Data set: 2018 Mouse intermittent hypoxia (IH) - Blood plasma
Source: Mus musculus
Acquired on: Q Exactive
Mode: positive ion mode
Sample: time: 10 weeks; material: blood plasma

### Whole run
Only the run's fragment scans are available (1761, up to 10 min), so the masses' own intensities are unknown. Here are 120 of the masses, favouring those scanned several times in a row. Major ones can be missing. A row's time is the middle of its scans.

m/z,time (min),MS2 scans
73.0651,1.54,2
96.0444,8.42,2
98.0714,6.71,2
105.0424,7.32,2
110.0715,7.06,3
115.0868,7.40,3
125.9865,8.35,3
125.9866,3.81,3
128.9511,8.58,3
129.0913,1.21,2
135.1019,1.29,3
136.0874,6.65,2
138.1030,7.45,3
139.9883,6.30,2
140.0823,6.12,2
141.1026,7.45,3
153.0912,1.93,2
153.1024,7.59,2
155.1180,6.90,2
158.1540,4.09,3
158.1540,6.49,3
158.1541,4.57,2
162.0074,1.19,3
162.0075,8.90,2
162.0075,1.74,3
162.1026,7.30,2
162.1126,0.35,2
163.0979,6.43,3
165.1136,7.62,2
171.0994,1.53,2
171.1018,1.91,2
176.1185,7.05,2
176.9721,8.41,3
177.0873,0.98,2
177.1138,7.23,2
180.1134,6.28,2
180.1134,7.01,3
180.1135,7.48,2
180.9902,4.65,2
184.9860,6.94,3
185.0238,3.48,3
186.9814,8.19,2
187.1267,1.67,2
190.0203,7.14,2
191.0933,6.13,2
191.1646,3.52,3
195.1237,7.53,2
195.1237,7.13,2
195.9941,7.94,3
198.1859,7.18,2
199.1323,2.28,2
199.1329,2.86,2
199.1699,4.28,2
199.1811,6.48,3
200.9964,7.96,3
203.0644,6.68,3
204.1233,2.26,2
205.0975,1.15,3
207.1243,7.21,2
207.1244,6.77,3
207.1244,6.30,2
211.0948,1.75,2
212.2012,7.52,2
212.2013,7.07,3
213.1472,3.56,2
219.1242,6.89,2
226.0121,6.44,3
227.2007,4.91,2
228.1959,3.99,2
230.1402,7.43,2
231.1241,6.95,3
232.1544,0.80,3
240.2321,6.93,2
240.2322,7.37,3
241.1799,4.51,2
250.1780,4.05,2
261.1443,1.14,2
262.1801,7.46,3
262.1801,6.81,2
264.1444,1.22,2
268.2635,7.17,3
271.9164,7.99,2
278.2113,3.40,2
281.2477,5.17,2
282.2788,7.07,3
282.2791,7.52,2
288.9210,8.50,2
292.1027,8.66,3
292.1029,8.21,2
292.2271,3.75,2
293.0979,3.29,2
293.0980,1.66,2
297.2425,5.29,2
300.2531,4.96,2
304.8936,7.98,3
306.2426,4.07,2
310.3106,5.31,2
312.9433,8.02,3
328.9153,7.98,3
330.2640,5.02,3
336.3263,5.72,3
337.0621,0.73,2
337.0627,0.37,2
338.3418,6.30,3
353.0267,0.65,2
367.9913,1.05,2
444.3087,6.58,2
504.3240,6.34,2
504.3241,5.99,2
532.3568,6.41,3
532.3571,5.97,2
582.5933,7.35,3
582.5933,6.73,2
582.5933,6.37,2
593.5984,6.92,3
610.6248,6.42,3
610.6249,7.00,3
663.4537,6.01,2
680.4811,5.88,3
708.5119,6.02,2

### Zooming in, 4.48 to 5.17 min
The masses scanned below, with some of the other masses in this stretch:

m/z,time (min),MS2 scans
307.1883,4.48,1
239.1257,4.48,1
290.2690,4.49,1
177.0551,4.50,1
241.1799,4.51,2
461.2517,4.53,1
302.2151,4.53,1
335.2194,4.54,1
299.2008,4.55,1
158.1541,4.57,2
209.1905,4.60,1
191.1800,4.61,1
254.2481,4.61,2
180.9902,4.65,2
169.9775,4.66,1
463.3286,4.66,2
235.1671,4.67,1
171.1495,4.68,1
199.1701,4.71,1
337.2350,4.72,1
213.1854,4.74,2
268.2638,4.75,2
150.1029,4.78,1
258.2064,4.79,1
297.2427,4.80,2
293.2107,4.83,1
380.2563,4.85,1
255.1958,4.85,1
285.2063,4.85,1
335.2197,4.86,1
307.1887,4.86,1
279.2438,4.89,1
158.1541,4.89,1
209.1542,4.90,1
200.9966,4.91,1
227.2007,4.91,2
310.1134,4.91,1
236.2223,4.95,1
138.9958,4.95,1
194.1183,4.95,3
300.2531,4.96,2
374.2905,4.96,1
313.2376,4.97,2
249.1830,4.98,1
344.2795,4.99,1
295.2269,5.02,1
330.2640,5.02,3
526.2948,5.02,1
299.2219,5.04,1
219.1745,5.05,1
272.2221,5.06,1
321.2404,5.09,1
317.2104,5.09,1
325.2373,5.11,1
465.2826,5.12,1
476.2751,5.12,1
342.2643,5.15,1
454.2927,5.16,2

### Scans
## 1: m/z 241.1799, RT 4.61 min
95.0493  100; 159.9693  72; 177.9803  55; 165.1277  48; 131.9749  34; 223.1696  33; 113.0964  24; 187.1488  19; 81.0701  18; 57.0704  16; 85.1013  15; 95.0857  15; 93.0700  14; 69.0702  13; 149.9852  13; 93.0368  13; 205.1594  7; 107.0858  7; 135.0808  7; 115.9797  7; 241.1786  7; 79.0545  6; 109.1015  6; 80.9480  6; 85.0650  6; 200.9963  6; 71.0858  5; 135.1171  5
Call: C14H25O3+; most likely C14H24O3 as [M+H]+. No structure assigned. Confidence 0.91.
Assigned peaks: 57.0704 C4H9+ (C10H16O3 lost); 69.0702 C5H9+ (C9H16O3 lost); 71.0858 C5H11+ (C9H14O3 lost); 79.0545 C6H7+ (C8H18O3 lost); 81.0701 C6H9+ (C8H16O3 lost); 85.0650 C5H9O+ (C9H16O2 lost); 85.1013 C6H13+ (C8H12O3 lost); 93.0700 C7H9+ (C7H16O3 lost); 95.0493 C6H7O+ (C8H18O2 lost); 95.0857 C7H11+ (C7H14O3 lost); 107.0858 C8H11+ (C6H14O3 lost); 109.1015 C8H13+ (C6H12O3 lost); 113.0964 C7H13O+ (C7H12O2 lost); 135.1171 C10H15+ (C4H10O3 lost); 165.1277 C11H17O+ (C3H8O2 lost); 187.1488 C14H19+ (3 H2O lost); 205.1594 C14H21O+ (2 H2O lost); 223.1696 C14H23O2+ (H2O lost); 241.1786 C14H25O3+ (precursor)
Ranked candidates for C14H24O3 [M+H]+: 0.26 tetradecane-2,5,8-trione, CCCCCCC(=O)CCC(=O)CCC(C)=O; 0.74 not listed

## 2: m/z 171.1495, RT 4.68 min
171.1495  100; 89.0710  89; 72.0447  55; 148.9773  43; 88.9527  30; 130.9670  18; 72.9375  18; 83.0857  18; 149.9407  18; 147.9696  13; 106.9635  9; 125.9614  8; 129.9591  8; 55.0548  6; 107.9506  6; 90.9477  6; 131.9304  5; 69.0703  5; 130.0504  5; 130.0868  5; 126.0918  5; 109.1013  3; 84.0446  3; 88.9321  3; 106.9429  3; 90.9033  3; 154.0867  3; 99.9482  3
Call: The ion is C9H19N2O+. Confidence 0.96.
Assigned peaks: 55.0548 C4H7+ (C5H12N2O lost); 69.0703 C5H9+ (C4H10N2O lost); 72.0447 C3H6NO+ (C6H13N lost); 83.0857 C6H11+ (C3H8N2O lost); 89.0710 C3H9N2O+ (C6H10 lost); 126.0918 C7H12NO+ (C2H7N lost); 171.1495 C9H19N2O+ (precursor)
Ranked candidates for C9H18N2O [M+H]+: 0.38 3-Cyclohexyl-1,1-dimethylurea, CN(C)C(=O)NC1CCCCC1; 0.62 not listed

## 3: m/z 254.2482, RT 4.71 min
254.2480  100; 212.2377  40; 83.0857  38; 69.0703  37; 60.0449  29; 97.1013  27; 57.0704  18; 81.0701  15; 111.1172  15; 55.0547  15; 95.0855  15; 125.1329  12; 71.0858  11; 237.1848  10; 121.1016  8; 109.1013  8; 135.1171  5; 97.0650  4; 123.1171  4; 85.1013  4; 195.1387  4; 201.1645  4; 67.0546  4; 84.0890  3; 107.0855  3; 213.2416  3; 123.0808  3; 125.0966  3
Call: The ion is C16H32NO+. Confidence 1.00.
Assigned peaks: 55.0547 C4H7+ (C12H25NO lost); 57.0704 C4H9+ (C12H23NO lost); 60.0449 C2H6NO+ (C14H26 lost); 67.0546 C5H7+ (C11H25NO lost); 69.0703 C5H9+ (C11H23NO lost); 71.0858 C5H11+ (C11H21NO lost); 81.0701 C6H9+ (C10H23NO lost); 83.0857 C6H11+ (C10H21NO lost); 85.1013 C6H13+ (C10H19NO lost); 95.0855 C7H11+ (C9H21NO lost); 97.0650 C6H9O+ (C10H23N lost); 97.1013 C7H13+ (C9H19NO lost); 107.0855 C8H11+; 109.1013 C8H13+ (C8H19NO lost); 111.1172 C8H15+ (C8H17NO lost); 121.1016 C9H13+; 123.0808 C8H11O+; 123.1171 C9H15+ (C7H17NO lost); 125.0966 C8H13O+ (C8H19N lost); 125.1329 C9H17+ (C7H15NO lost); 135.1171 C10H15+; 212.2377 C14H30N+ (C2H2O lost); 254.2480 C16H32NO+ (precursor)

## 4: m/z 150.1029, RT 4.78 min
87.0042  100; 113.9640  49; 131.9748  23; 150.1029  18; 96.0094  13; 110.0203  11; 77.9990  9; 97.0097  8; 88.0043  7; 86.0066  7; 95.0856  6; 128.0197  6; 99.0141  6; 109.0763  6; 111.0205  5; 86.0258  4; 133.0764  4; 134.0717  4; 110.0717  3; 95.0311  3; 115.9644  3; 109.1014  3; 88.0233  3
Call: Ion formula probably C8H12N3+. This spectrum alone may not be enough to confirm it. Some main peaks are unassigned, so the spectrum may be mixed.

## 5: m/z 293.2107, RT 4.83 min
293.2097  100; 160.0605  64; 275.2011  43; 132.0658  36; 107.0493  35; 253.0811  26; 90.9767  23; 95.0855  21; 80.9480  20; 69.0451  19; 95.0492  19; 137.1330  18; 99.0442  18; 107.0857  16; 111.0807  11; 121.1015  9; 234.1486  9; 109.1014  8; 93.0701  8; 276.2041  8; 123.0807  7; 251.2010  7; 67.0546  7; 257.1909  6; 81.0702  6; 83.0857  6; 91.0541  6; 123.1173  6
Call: Losses from the precursor: H2O to 275.2011, C2H2O to 251.2010. Fragments with one fitting formula: 137.1330 C10H17+, 123.1173 C9H15+, 123.0807 C8H11O+, 121.1015 C9H13+, 111.0807 C7H11O+, 109.1014 C8H13+, 107.0857 C8H11+, 107.0493 C7H7O+, 99.0442 C5H7O2+, 95.0855 C7H11+, 95.0492 C6H7O+, 93.0701 C7H9+, 91.0541 C7H7+, 83.0857 C6H11+, 81.0702 C6H9+, 69.0451 C3H5N2+, 67.0546 C5H7+.

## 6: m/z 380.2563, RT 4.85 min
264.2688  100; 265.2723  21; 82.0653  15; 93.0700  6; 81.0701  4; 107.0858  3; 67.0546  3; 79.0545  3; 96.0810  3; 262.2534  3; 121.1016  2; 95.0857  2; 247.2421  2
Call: Probably SPBP 18:1;O2, C18H38NO5P, as [M+H]+. Some main peaks are unassigned, so the spectrum may be mixed.

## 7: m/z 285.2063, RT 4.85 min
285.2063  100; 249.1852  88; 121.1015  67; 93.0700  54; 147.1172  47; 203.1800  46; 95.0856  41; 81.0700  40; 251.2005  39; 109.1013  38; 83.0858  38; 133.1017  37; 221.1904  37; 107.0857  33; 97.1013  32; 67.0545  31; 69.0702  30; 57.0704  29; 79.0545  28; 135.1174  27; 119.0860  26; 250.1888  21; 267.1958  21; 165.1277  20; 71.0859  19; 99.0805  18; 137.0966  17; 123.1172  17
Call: The ion is C16H29O4+. Confidence 1.00.
Assigned peaks: 57.0704 C4H9+; 67.0545 C5H7+; 69.0702 C5H9+; 71.0859 C5H11+; 79.0545 C6H7+; 81.0700 C6H9+; 83.0858 C6H11+; 93.0700 C7H9+ (C9H20O4 lost); 95.0856 C7H11+ (C9H18O4 lost); 97.1013 C7H13+ (C9H16O4 lost); 99.0805 C6H11O+ (C10H18O3 lost); 107.0857 C8H11+ (C8H18O4 lost); 109.1013 C8H13+ (C8H16O4 lost); 119.0860 C9H11+; 121.1015 C9H13+ (C7H16O4 lost); 123.1172 C9H15+ (C7H14O4 lost); 133.1017 C10H13+; 135.1174 C10H15+ (C6H14O4 lost); 137.0966 C9H13O+ (C7H16O3 lost); 147.1172 C11H15+; 165.1277 C11H17O+ (C5H12O3 lost); 203.1800 C15H23+; 221.1904 C15H25O+ (CH2O2 + H2O lost); 249.1852 C16H25O2+ (2 H2O lost); 267.1958 C16H27O3+ (H2O lost); 285.2063 C16H29O4+ (precursor)

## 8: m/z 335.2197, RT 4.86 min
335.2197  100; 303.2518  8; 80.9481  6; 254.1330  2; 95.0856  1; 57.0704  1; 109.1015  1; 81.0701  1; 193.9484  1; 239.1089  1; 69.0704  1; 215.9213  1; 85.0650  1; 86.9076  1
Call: Ion formula probably C18H32NaO4+. This scan alone may not settle the call.

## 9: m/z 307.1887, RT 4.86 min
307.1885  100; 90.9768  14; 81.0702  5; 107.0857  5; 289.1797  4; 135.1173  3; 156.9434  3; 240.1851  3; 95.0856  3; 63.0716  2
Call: The ion is C16H28NaO4+. Another ion of the same compound would help confirm this.

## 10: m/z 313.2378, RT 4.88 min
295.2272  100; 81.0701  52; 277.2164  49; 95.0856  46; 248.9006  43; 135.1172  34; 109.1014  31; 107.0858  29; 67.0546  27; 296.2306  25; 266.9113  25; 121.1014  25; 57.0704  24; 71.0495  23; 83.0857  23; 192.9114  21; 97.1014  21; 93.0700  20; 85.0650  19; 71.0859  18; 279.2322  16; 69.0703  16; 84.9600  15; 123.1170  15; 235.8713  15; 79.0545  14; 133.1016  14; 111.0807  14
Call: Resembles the [M+H-H2O]+ spectrum of 8-hydroxy-8-(3-octyloxiran-2-yl)octanoic acid (CCCCCCCCC1OC1C(O)CCCCCCC(=O)O, m/z 297.2424); the precursor differs by +O. That gives C18H33O4+. The link is tentative.
Assigned peaks: 57.0704 C4H9+; 67.0546 C5H7+; 69.0703 C5H9+; 71.0495 C4H7O+; 71.0859 C5H11+; 79.0545 C6H7+; 81.0701 C6H9+; 83.0857 C6H11+; 85.0650 C5H9O+; 93.0700 C7H9+; 95.0856 C7H11+; 97.1014 C7H13+; 107.0858 C8H11+; 109.1014 C8H13+; 111.0807 C7H11O+; 121.1014 C9H13+ (C9H20O4 lost); 123.1170 C9H15+ (C9H18O4 lost); 135.1172 C10H15+ (C8H18O4 lost); 277.2164 C18H29O2+ (2 H2O lost); 295.2272 C18H31O3+ (H2O lost)

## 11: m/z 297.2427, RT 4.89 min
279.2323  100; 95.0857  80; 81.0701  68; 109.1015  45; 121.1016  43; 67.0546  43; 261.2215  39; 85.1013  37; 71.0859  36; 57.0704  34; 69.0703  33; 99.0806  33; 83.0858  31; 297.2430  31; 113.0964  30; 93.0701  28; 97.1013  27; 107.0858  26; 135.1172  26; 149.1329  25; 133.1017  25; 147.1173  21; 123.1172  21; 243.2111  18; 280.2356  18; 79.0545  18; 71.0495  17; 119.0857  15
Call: The ion is C18H33O3+. Confidence 1.00.
Assigned peaks: 57.0704 C4H9+; 67.0546 C5H7+; 69.0703 C5H9+; 71.0495 C4H7O+; 71.0859 C5H11+; 79.0545 C6H7+; 81.0701 C6H9+; 83.0858 C6H11+; 85.1013 C6H13+; 93.0701 C7H9+; 95.0857 C7H11+; 97.1013 C7H13+; 99.0806 C6H11O+ (C12H22O2 lost); 107.0858 C8H11+ (C10H22O3 lost); 109.1015 C8H13+ (C10H20O3 lost); 113.0964 C7H13O+ (C11H20O2 lost); 119.0857 C9H11+; 121.1016 C9H13+ (C9H20O3 lost); 123.1172 C9H15+ (C9H18O3 lost); 133.1017 C10H13+; 135.1172 C10H15+ (C8H18O3 lost); 147.1173 C11H15+; 149.1329 C11H17+ (C7H16O3 lost); 243.2111 C18H27+ (3 H2O lost); 261.2215 C18H29O+ (2 H2O lost); 279.2323 C18H31O2+ (H2O lost); 297.2430 C18H33O3+ (precursor)

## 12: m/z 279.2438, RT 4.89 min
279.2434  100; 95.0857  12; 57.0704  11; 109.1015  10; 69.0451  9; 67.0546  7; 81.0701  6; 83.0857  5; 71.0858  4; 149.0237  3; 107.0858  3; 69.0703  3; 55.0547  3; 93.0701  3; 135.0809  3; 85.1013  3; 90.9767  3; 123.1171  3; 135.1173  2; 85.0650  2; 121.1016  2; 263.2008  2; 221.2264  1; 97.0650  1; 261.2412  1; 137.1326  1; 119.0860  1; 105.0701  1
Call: Candidate ion formulas, none certain: C17H31N2O+, score 0.24. Fragments with one fitting formula: 137.1326 C10H17+, 135.1173 C10H15+, 135.0809 C9H11O+, 123.1171 C9H15+, 121.1016 C9H13+, 119.0860 C9H11+, 109.1015 C8H13+, 107.0858 C8H11+, 105.0701 C8H9+, 97.0650 C6H9O+, 95.0857 C7H11+, 93.0701 C7H9+, 85.1013 C6H13+, 85.0650 C5H9O+, 83.0857 C6H11+, 81.0701 C6H9+, 71.0858 C5H11+, 69.0703 C5H9+, 69.0451 C3H5N2+, 67.0546 C5H7+, 57.0704 C4H9+, 55.0547 C4H7+.

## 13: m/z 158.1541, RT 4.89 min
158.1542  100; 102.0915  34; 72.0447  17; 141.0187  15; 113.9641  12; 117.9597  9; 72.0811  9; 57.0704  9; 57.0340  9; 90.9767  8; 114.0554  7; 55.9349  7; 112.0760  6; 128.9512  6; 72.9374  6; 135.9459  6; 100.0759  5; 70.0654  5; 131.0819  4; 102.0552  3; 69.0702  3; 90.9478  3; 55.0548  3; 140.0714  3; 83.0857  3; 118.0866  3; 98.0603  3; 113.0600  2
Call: C9H20NO+; most likely C9H19NO as [M+H]+. No structure assigned. Confidence 0.89.
Assigned peaks: 55.0548 C4H7+ (C5H13NO lost); 57.0340 C3H5O+ (C6H15N lost); 57.0704 C4H9+ (C5H11NO lost); 69.0702 C5H9+ (C4H11NO lost); 70.0654 C4H8N+ (C5H12O lost); 72.0447 C3H6NO+ (C6H14 lost); 72.0811 C4H10N+ (C5H10O lost); 83.0857 C6H11+ (C3H9NO lost); 100.0759 C5H10NO+ (C4H10 lost); 102.0915 C5H12NO+ (C4H8 lost); 158.1542 C9H20NO+ (precursor)

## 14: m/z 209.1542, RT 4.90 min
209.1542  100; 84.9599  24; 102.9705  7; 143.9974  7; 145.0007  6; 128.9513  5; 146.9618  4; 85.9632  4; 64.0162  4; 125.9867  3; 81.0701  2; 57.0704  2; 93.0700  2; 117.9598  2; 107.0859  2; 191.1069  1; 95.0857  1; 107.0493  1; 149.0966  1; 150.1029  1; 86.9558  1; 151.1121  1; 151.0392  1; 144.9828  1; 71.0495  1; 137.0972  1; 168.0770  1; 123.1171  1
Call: The ion is C13H21O2+. This scan alone may not settle the call.

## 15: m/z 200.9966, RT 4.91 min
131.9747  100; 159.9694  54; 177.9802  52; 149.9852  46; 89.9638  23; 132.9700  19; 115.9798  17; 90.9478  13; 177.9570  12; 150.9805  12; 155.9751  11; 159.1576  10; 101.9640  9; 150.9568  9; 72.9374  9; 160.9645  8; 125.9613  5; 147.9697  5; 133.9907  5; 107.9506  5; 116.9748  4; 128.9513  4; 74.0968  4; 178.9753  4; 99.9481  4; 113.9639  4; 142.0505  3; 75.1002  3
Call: Likely inorganic or metal-containing ion. Confidence 0.80.

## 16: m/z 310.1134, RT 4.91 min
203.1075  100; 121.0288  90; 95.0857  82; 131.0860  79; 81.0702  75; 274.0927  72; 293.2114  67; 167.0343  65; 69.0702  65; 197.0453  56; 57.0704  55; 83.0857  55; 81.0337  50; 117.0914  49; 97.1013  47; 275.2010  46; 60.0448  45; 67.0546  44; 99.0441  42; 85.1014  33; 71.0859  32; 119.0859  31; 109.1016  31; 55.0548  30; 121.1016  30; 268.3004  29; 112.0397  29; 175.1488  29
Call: Ion formula probably C11H20NO9+. Confidence 0.86.
Assigned peaks: 55.0548 C4H7+; 57.0704 C4H9+; 60.0448 C2H6NO+; 67.0546 C5H7+; 69.0702 C5H9+; 71.0859 C5H11+; 81.0337 C5H5O+; 81.0702 C6H9+; 83.0857 C6H11+; 85.1014 C6H13+; 95.0857 C7H11+; 97.1013 C7H13+; 99.0441 C5H7O2+; 109.1016 C8H13+; 112.0397 C5H6NO2+ (C6H14O7 lost); 117.0914 C6H13O2+ (C5H7NO7 lost); 119.0859 C9H11+; 121.0288 C7H5O2+; 121.1016 C9H13+ (C2H7NO9 lost); 131.0860 C10H11+; 167.0343 C8H7O4+; 197.0453 C9H9O5+; 274.0927 C11H16NO7+ (2 H2O lost)

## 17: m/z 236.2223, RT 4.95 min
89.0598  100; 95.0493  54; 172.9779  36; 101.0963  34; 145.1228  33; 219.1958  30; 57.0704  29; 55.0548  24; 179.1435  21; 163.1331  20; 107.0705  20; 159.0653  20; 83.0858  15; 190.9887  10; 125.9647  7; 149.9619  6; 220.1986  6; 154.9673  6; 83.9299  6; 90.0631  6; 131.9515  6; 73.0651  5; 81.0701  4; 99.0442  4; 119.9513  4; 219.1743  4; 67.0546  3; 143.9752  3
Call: [M+NH4]+ of C12H26O3, probably 1-[2-(2-butoxyethoxy)ethoxy]butane, CCCCOCCOCCOCCCC. Confidence 0.73. Likely class: Organooxygen compounds.
Assigned peaks: 55.0548 C4H7+; 57.0704 C4H9+ (piece *CCCC); 73.0651 C4H9O+ (piece *OCCCC); 81.0701 C6H9+; 83.0858 C6H11+; 101.0963 C6H13O+ (piece *CCOCCCC); 107.0705 C4H11O3+ (C8H19N lost); 163.1331 C8H19O3+ (piece *OCCOCCOCCCC); 219.1958 C12H27O3+ (NH3 lost)
Ranked candidates for C12H26O3 [M+NH4]+: 0.73 1-[2-(2-butoxyethoxy)ethoxy]butane, CCCCOCCOCCOCCCC; 0.27 not listed

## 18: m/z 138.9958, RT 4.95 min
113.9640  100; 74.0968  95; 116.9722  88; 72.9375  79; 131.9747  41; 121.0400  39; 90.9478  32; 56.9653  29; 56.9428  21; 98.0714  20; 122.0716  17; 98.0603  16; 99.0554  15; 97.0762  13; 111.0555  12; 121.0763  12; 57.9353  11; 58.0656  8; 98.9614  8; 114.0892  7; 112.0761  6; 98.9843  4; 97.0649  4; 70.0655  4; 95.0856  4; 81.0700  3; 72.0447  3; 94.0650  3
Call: No confident match or formula.

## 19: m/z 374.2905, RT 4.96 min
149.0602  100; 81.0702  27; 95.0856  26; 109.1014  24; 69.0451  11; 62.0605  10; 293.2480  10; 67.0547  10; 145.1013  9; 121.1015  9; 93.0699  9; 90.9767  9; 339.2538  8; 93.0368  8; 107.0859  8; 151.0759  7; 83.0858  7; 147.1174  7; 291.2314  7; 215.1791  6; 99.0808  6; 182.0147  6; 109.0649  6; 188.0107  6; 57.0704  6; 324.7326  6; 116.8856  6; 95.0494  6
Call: Ion formula probably C20H40NO5+. Confidence 0.80.
Assigned peaks: 57.0704 C4H9+; 62.0605 C2H8NO+; 67.0547 C5H7+; 81.0702 C6H9+; 83.0858 C6H11+; 93.0699 C7H9+; 95.0494 C6H7O+; 95.0856 C7H11+; 99.0808 C6H11O+; 107.0859 C8H11+; 109.0649 C7H9O+; 109.1014 C8H13+; 121.1015 C9H13+; 145.1013 C11H13+; 147.1174 C11H15+; 149.0602 C9H9O2+; 151.0759 C9H11O2+; 291.2314 C19H31O2+; 293.2480 C19H33O2+; 339.2538 C20H35O4+ (H2O + NH3 lost)

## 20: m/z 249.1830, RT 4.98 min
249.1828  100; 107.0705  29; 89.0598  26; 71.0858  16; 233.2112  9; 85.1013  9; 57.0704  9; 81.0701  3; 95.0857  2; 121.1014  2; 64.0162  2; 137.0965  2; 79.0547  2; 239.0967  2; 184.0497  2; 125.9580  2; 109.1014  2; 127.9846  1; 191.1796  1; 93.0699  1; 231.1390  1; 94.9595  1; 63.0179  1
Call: Ion formula probably C14H26NaO2+. Confidence 0.53.
Assigned peaks: 57.0704 C4H9+ (C10H17NaO2 lost); 71.0858 C5H11+ (C9H15NaO2 lost); 79.0547 C6H7+; 81.0701 C6H9+ (C8H17NaO2 lost); 85.1013 C6H13+ (C8H13NaO2 lost); 93.0699 C7H9+; 95.0857 C7H11+ (C7H15NaO2 lost); 109.1014 C8H13+ (C6H13NaO2 lost); 121.1014 C9H13+; 137.0965 C9H13O+; 191.1796 C14H23+; 249.1828 C14H26NaO2+ (precursor)

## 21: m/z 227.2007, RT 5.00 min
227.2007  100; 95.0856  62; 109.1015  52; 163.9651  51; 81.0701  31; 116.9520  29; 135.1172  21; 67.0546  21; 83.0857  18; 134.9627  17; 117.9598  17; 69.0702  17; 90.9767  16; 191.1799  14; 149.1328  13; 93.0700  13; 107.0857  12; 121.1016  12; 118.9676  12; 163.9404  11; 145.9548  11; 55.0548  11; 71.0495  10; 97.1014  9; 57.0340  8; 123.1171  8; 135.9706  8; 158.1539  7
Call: C14H27O2+; most likely C14H26O2 as [M+H]+. No structure assigned. Confidence 0.85.
Assigned peaks: 55.0548 C4H7+ (C10H20O2 lost); 57.0340 C3H5O+ (C11H22O lost); 67.0546 C5H7+ (C9H20O2 lost); 69.0702 C5H9+ (C9H18O2 lost); 71.0495 C4H7O+ (C10H20O lost); 81.0701 C6H9+ (C8H18O2 lost); 83.0857 C6H11+ (C8H16O2 lost); 93.0700 C7H9+; 95.0856 C7H11+ (C7H16O2 lost); 97.1014 C7H13+ (C7H14O2 lost); 107.0857 C8H11+; 109.1015 C8H13+ (C6H14O2 lost); 121.1016 C9H13+; 123.1171 C9H15+ (C5H12O2 lost); 149.1328 C11H17+; 191.1799 C14H23+ (2 H2O lost); 227.2007 C14H27O2+ (precursor)
Ranked candidates for C14H26O2 [M+H]+: 0.06 oxacyclopentadecan-8-one, O=C1CCCCCCCOCCCCCC1; 0.05 14-hydroxytetradec-9-en-2-one, CC(=O)CCCCCCC=CCCCCO; 0.04 tetradeca-5,9-diene-1,14-diol, OCCCCC=CCCC=CCCCCO; 0.85 not listed

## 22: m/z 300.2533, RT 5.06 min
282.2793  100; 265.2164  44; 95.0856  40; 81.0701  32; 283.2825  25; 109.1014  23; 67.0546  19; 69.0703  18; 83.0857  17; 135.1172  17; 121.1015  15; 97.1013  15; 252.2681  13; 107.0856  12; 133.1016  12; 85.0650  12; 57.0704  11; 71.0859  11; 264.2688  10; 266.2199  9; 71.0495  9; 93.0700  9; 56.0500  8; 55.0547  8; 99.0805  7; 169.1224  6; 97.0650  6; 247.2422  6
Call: Ion formula probably C17H34NO3+. Confidence 0.59.
Assigned peaks: 55.0547 C4H7+; 57.0704 C4H9+; 67.0546 C5H7+; 69.0703 C5H9+; 71.0495 C4H7O+; 71.0859 C5H11+; 81.0701 C6H9+; 83.0857 C6H11+; 85.0650 C5H9O+; 93.0700 C7H9+; 95.0856 C7H11+; 97.0650 C6H9O+; 97.1013 C7H13+; 99.0805 C6H11O+; 107.0856 C8H11+; 109.1014 C8H13+ (C9H21NO3 lost); 121.1015 C9H13+; 133.1016 C10H13+; 135.1172 C10H15+; 169.1224 C10H17O2+ (C7H17NO lost); 265.2164 C17H29O2+ (H2O + NH3 lost)

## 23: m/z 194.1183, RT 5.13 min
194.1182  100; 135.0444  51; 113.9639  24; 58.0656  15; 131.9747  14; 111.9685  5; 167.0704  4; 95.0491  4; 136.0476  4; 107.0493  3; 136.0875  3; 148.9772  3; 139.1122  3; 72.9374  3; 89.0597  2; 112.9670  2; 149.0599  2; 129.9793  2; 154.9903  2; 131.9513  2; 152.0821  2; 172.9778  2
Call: [M]+ of C11H16NO2; best candidate, uncertain: (4-carboxyphenyl)methyl-trimethylazanium, C[N+](C)(C)Cc1ccc(C(=O)O)cc1. Confidence 0.58.
Assigned peaks: 58.0656 C3H8N+ (C8H8O2 lost); 95.0491 C6H7O+ (C5H9NO lost); 107.0493 C7H7O+ (C4H9NO lost); 135.0444 C8H7O2+ (C3H9N lost); 139.1122 C9H15O+ (C2HNO lost); 149.0599 C9H9O2+ (C2H7N lost); 194.1182 C11H16NO2+ (precursor)
Ranked candidates for C11H16NO2 [M]+: 0.58 (4-carboxyphenyl)methyl-trimethylazanium, C[N+](C)(C)Cc1ccc(C(=O)O)cc1; 0.42 not listed

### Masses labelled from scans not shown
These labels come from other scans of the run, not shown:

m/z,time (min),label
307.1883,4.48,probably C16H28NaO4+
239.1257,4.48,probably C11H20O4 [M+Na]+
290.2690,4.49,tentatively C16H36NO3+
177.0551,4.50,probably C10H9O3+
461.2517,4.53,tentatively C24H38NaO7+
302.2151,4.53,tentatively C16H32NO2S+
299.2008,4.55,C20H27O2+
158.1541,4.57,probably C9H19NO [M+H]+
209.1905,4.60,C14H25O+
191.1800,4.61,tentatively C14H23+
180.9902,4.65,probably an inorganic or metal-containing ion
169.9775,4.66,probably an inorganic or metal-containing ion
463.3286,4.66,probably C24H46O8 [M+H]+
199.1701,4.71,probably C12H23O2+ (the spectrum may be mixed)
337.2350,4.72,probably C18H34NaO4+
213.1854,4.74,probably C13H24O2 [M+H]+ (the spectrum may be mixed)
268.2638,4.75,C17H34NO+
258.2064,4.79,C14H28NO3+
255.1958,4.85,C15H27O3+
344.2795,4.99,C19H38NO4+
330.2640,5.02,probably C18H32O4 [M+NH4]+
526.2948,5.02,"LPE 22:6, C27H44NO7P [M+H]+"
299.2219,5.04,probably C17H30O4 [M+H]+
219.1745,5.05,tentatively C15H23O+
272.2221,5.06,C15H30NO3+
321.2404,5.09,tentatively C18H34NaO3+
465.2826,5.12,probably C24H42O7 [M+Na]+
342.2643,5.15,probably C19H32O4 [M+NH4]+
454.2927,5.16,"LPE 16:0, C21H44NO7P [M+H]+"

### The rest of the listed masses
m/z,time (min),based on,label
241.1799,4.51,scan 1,probably C14H24O3 [M+H]+
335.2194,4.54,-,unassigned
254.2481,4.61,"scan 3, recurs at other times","C16H32NO+ (perhaps background, or a peak's tail)"
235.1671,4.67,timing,probably [M+Na]+ of the molecule that gives 213.1854 (C13H24O2)
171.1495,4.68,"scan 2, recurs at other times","C9H19N2O+ (perhaps background, or a peak's tail)"
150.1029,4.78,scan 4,tentatively C8H12N3+ (the spectrum may be mixed)
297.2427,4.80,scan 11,C18H33O3+
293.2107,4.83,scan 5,unassigned
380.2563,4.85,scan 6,"likely SPBP 18:1;O2, C18H38NO5P [M+H]+ (the spectrum may be mixed)"
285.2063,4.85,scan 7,C16H29O4+
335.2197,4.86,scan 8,tentatively C18H32NaO4+
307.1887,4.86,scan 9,probably C16H28NaO4+
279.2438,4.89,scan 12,unassigned
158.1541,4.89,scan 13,probably C9H19NO [M+H]+
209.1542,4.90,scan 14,probably C13H21O2+
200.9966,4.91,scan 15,probably an inorganic or metal-containing ion
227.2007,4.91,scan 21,probably C14H26O2 [M+H]+
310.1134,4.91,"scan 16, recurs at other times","tentatively C11H20NO9+ (perhaps background, or a peak's tail)"
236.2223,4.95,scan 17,"likely 1-[2-(2-butoxyethoxy)ethoxy]butane, C12H26O3 [M+NH4]+, usually a lab contaminant"
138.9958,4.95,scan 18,unassigned
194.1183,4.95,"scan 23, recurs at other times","tentatively (4-carboxyphenyl)methyl-trimethylazanium, C11H16NO2 [M]+, usually a lab contaminant (perhaps background, or a peak's tail)"
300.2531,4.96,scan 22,tentatively C17H34NO3+
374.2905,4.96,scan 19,tentatively C20H40NO5+
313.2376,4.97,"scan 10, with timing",probably [M+H]+ of the molecule that gives 330.2640 (C18H32O4)
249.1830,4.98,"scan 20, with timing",probably [M+Na]+ of the molecule that gives 227.2007 (C14H26O2)
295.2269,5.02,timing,probably [M+H-H2O]+ of the molecule that gives 330.2640 (C18H32O4)
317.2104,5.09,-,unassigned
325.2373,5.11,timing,probably [M+H]+ of the molecule that gives 342.2643 (C19H32O4)
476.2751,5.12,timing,probably [M+Na]+ of the molecule that gives 454.2927 (LPE 16:0)

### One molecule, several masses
- At 4.74 min, 2 masses probably come from one molecule, C13H24O2: 213.1854 [M+H]+ and 235.1671 [M+Na]+.
- At 4.91 min, 2 masses probably come from one molecule, C14H26O2: 227.2007 [M+H]+ and 249.1830 [M+Na]+.
- At 5.02 min, 3 masses probably come from one molecule, C18H32O4: 330.2640 [M+NH4]+, 313.2376 [M+H]+ and 295.2269 [M+H-H2O]+.
- At 5.15 min, 2 masses probably come from one molecule, C19H32O4: 342.2643 [M+NH4]+ and 325.2373 [M+H]+.
- At 5.16 min, 2 masses probably come from one molecule, LPE 16:0 (C21H44NO7P): 454.2927 [M+H]+ and 476.2751 [M+Na]+.